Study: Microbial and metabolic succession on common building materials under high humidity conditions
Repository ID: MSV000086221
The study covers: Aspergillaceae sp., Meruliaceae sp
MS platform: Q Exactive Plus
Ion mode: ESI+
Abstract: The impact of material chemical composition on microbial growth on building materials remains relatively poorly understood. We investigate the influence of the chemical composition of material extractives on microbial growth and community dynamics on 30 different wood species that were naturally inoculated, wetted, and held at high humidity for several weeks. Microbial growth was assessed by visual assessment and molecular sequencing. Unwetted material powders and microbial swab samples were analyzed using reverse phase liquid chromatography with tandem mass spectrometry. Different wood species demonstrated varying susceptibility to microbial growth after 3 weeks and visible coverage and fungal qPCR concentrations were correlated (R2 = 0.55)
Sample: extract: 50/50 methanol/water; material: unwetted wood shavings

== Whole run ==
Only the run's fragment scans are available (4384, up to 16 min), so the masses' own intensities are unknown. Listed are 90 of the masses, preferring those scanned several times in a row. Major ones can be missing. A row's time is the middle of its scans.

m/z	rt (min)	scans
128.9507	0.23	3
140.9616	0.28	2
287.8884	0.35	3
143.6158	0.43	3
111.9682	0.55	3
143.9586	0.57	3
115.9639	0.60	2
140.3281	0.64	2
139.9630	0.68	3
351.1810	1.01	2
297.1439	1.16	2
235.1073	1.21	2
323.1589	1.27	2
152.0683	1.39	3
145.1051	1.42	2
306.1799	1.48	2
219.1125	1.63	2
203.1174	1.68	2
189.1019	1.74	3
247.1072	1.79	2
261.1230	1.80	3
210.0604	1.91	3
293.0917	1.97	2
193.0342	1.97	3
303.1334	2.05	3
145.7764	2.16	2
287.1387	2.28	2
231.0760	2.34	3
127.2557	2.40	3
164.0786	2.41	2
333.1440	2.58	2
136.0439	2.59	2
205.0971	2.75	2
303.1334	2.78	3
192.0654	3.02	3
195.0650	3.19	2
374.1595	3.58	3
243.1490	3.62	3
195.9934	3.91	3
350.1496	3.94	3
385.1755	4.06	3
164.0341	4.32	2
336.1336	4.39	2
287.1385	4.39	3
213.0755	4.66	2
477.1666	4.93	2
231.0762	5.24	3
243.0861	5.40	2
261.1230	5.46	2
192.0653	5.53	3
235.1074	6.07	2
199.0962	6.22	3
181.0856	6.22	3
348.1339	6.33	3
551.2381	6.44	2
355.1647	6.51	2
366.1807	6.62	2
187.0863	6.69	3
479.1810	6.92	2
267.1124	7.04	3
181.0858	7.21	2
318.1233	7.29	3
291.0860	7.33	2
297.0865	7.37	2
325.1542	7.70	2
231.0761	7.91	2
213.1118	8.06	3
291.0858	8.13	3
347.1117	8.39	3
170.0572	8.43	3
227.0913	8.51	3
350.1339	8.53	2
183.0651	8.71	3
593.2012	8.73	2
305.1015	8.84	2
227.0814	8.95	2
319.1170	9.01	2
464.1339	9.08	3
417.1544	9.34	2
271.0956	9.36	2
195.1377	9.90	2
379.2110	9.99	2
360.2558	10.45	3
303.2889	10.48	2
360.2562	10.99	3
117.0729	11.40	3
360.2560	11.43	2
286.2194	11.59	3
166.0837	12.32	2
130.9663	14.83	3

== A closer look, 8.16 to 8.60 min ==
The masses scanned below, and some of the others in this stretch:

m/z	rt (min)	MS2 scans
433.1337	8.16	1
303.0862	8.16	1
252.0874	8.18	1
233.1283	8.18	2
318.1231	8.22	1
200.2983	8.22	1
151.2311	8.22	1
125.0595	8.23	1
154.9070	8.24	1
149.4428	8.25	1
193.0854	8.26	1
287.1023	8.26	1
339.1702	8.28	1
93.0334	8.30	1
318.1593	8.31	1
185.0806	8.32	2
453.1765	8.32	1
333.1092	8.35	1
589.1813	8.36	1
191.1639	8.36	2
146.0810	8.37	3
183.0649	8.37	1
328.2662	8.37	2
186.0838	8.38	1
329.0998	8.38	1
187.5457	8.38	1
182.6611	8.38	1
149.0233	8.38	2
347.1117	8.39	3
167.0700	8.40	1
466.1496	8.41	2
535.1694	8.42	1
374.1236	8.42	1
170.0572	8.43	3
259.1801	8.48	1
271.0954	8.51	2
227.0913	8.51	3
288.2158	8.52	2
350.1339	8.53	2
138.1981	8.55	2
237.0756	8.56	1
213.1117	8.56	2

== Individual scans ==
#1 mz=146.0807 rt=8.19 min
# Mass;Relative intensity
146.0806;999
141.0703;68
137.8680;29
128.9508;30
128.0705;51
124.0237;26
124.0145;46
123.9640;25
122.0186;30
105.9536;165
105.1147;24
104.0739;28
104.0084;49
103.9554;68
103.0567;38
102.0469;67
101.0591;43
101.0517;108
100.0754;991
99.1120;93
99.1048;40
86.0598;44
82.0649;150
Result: C6H12NO3+; most likely C6H11NO3 as [M+H]+. No structure assigned. (p = 0.94).
Chance of each structure for C6H11NO3 [M+H]+:
0.06 CN1CC(O)CC1C(=O)O
0.06 O=C(O)C1CCC(O)CN1
0.88 not listed

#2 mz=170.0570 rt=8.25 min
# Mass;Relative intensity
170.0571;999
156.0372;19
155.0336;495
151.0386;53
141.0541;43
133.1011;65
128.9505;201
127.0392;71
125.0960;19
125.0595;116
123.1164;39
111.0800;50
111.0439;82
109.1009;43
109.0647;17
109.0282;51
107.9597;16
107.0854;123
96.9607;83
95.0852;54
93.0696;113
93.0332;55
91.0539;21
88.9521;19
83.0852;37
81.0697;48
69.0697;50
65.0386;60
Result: By mass alone: 127.0392 C6H7O3+, 125.0595 C7H9O2+, 111.0439 C6H7O2+, 93.0696 C7H9+, 65.0386 C5H5+.

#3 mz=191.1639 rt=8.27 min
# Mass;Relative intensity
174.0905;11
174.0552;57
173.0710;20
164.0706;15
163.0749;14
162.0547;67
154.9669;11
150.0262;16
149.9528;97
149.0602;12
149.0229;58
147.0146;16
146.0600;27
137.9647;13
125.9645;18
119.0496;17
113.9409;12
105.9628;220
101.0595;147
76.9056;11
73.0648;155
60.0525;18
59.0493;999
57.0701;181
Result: C10H23O3+; most likely C10H22O3 as [M+H]+. No structure assigned. (p = 0.80).
Chance of each structure for C10H22O3 [M+H]+:
0.18 1-(1-butoxypropan-2-yloxy)propan-2-ol, CCCCOCC(C)OCC(C)O
0.05 2-(2-butoxypropoxy)propan-1-ol, CCCCOC(C)COC(C)CO
0.77 not listed

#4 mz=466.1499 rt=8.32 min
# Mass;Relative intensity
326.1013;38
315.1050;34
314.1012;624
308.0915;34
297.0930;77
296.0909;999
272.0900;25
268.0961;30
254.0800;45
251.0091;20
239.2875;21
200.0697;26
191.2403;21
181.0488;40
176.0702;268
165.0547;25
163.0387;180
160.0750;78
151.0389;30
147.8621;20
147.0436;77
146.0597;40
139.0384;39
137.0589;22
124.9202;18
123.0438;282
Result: By mass alone: 123.0438 C7H7O2+. Tentative formulas, best first: C25H24NO8+ 0.66.

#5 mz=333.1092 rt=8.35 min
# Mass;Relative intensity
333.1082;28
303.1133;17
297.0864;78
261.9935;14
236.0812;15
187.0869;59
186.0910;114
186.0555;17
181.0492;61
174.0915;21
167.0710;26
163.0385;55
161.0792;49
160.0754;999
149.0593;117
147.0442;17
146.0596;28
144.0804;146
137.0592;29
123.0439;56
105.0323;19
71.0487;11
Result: Composition C19H18NaO4+; not identified further. Another ion of the same compound would help confirm this. Some main peaks are unassigned, so the spectrum may be mixed.

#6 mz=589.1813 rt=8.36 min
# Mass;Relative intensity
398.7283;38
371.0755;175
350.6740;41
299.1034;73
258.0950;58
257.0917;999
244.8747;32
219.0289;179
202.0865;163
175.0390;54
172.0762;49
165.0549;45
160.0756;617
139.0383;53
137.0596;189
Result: Tentative formulas, best first: C31H29N2O10+ 0.10.

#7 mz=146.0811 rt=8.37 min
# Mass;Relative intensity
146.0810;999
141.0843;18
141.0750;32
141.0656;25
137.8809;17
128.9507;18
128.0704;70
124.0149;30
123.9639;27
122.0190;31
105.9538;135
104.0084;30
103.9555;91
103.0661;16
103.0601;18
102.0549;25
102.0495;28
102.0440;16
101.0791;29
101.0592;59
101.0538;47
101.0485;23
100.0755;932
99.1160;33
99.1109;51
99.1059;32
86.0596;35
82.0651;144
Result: C6H12NO3+; most likely C6H11NO3 as [M+H]+. No structure assigned. (p = 0.95). Class: Carboxylic acids and derivatives.
Chance of each structure for C6H11NO3 [M+H]+:
0.06 CN1CC(O)CC1C(=O)O
0.06 O=C(O)C1CCC(O)CN1
0.88 not listed

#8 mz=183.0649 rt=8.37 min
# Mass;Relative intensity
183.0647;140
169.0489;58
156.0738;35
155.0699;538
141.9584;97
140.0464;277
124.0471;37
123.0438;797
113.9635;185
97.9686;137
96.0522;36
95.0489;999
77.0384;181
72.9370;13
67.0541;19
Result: [M+H]+, C9H10O4, COc1cc(C=O)cc(OC)c1O, Syringaldehyde [level 2]

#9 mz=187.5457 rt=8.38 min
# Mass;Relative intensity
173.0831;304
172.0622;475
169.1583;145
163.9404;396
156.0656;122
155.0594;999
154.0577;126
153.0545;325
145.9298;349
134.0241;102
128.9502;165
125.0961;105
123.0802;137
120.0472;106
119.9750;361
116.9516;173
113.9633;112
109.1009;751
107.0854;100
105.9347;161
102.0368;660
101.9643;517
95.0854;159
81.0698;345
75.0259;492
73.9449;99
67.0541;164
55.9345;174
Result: Not annotated.

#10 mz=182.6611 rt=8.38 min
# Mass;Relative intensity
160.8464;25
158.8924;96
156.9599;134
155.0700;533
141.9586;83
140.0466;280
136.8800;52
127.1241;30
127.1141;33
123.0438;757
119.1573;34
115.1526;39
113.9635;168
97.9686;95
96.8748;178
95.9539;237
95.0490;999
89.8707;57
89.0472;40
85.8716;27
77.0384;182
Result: Unassigned.

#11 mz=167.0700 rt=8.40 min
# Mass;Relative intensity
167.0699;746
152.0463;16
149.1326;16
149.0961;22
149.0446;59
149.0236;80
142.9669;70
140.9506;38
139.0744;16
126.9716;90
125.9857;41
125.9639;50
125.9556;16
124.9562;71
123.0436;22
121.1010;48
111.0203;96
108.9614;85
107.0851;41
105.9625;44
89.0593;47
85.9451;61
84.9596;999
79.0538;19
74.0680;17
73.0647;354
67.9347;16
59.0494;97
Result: C9H11O3+; most likely C9H10O3 as [M+H]+. No structure assigned.

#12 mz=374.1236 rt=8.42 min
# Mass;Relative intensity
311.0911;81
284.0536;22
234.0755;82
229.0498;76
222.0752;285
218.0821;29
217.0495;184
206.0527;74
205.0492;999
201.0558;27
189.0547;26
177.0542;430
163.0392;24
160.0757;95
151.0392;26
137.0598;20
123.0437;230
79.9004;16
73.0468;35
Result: C19H20NO7+; most likely C19H19NO7 as [M+H]+. No structure assigned. (p = 0.96)

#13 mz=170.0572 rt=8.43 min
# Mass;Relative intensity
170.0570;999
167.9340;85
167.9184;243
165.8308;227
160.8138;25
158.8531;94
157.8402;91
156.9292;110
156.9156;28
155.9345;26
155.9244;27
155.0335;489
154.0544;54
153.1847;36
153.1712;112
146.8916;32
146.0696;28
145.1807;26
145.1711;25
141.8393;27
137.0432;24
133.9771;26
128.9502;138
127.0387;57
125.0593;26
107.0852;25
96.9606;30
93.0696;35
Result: By mass alone: 93.0696 C7H9+.

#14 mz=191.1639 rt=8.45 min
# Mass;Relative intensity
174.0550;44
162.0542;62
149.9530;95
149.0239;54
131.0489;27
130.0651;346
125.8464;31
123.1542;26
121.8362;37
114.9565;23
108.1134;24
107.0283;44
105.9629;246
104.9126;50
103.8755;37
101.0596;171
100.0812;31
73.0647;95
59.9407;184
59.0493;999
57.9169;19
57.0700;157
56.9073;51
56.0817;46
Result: C10H23O3+; most likely C10H22O3 as [M+H]+. No structure assigned. (p = 0.93). Class: Organooxygen compounds.
Chance of each structure for C10H22O3 [M+H]+:
0.11 1-(1-butoxypropan-2-yloxy)propan-2-ol, CCCCOCC(C)OCC(C)O
0.09 3-(3-butoxypropoxy)propan-1-ol, CCCCOCCCOCCCO (in silico)
0.80 not listed

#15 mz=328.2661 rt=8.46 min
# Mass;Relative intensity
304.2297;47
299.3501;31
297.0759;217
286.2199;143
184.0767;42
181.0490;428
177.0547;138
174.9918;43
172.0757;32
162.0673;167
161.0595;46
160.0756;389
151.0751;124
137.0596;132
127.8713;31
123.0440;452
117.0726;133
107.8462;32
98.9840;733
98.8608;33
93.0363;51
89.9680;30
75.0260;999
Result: Neutral losses: C3H6 to 286.2199. By mass alone: 123.0440 C7H7O2+.

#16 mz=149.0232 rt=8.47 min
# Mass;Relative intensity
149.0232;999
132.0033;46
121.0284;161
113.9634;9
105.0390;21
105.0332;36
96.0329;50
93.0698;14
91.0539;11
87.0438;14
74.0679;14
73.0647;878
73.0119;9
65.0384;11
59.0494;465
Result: Neutral losses: CO to 121.0284. Composition C8H5O3+; not identified further. Possibly formed in the source. Some main peaks are unassigned, so the spectrum may be mixed.

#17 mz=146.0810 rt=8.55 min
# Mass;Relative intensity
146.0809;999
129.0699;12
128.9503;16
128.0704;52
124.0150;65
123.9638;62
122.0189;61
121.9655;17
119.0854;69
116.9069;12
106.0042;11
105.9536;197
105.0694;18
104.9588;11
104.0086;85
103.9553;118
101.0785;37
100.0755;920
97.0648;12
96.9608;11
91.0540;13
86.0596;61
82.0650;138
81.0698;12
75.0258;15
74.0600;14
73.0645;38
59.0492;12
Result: C6H12NO3+; most likely C6H11NO3 as [M+H]+. No structure assigned. (p = 0.97). Class: Carboxylic acids and derivatives.
Chance of each structure for C6H11NO3 [M+H]+:
0.06 CN1CC(O)CC1C(=O)O
0.06 O=C(O)C1CCC(O)CN1
0.03 O=C(O)C1CC(O)CCN1
0.85 not listed

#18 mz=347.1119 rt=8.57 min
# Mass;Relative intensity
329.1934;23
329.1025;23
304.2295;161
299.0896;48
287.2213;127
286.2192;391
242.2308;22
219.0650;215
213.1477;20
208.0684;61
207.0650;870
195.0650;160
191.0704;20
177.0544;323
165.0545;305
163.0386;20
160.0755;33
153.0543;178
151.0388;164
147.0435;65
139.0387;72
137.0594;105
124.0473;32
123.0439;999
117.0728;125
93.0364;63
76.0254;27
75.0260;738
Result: C18H19O7+; most likely C18H18O7 as [M+H]+. No structure assigned. (p = 0.86)

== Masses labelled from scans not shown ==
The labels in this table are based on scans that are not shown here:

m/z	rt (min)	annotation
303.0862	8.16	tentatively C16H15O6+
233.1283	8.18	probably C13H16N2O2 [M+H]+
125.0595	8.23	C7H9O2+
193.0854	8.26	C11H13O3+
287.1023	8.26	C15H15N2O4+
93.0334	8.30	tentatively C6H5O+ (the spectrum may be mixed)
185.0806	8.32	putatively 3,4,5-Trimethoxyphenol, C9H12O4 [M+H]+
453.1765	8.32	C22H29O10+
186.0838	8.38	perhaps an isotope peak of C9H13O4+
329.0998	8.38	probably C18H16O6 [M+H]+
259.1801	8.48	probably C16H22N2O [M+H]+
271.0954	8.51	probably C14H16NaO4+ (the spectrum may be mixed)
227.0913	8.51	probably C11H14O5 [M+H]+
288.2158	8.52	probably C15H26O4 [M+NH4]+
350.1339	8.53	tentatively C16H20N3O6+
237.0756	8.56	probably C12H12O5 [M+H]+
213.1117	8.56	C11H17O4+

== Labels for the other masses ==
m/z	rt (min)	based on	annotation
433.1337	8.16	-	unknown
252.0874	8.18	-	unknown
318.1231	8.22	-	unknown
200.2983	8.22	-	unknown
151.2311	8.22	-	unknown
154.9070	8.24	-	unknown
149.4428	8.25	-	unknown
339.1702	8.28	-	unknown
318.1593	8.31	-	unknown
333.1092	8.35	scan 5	probably C19H18NaO4+ (the spectrum may be mixed)
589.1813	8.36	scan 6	unknown
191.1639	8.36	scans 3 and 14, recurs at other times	probably C10H22O3 [M+H]+ (perhaps background, or a peak's tail)
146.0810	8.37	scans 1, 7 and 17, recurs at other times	probably C6H11NO3 [M+H]+ (perhaps background, or a peak's tail)
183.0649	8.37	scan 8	putatively Syringaldehyde, C9H10O4 [M+H]+
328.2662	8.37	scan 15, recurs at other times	unknown (perhaps background, or a peak's tail)
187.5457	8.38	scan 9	unknown
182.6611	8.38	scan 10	unknown
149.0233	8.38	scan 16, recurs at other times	probably C8H5O3+ (the spectrum may be mixed) (perhaps background, or a peak's tail)
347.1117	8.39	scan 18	probably C18H18O7 [M+H]+
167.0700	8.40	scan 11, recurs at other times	probably C9H10O3 [M+H]+ (perhaps background, or a peak's tail)
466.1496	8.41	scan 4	unknown
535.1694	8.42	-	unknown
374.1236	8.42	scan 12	probably C19H19NO7 [M+H]+
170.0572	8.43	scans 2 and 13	unknown
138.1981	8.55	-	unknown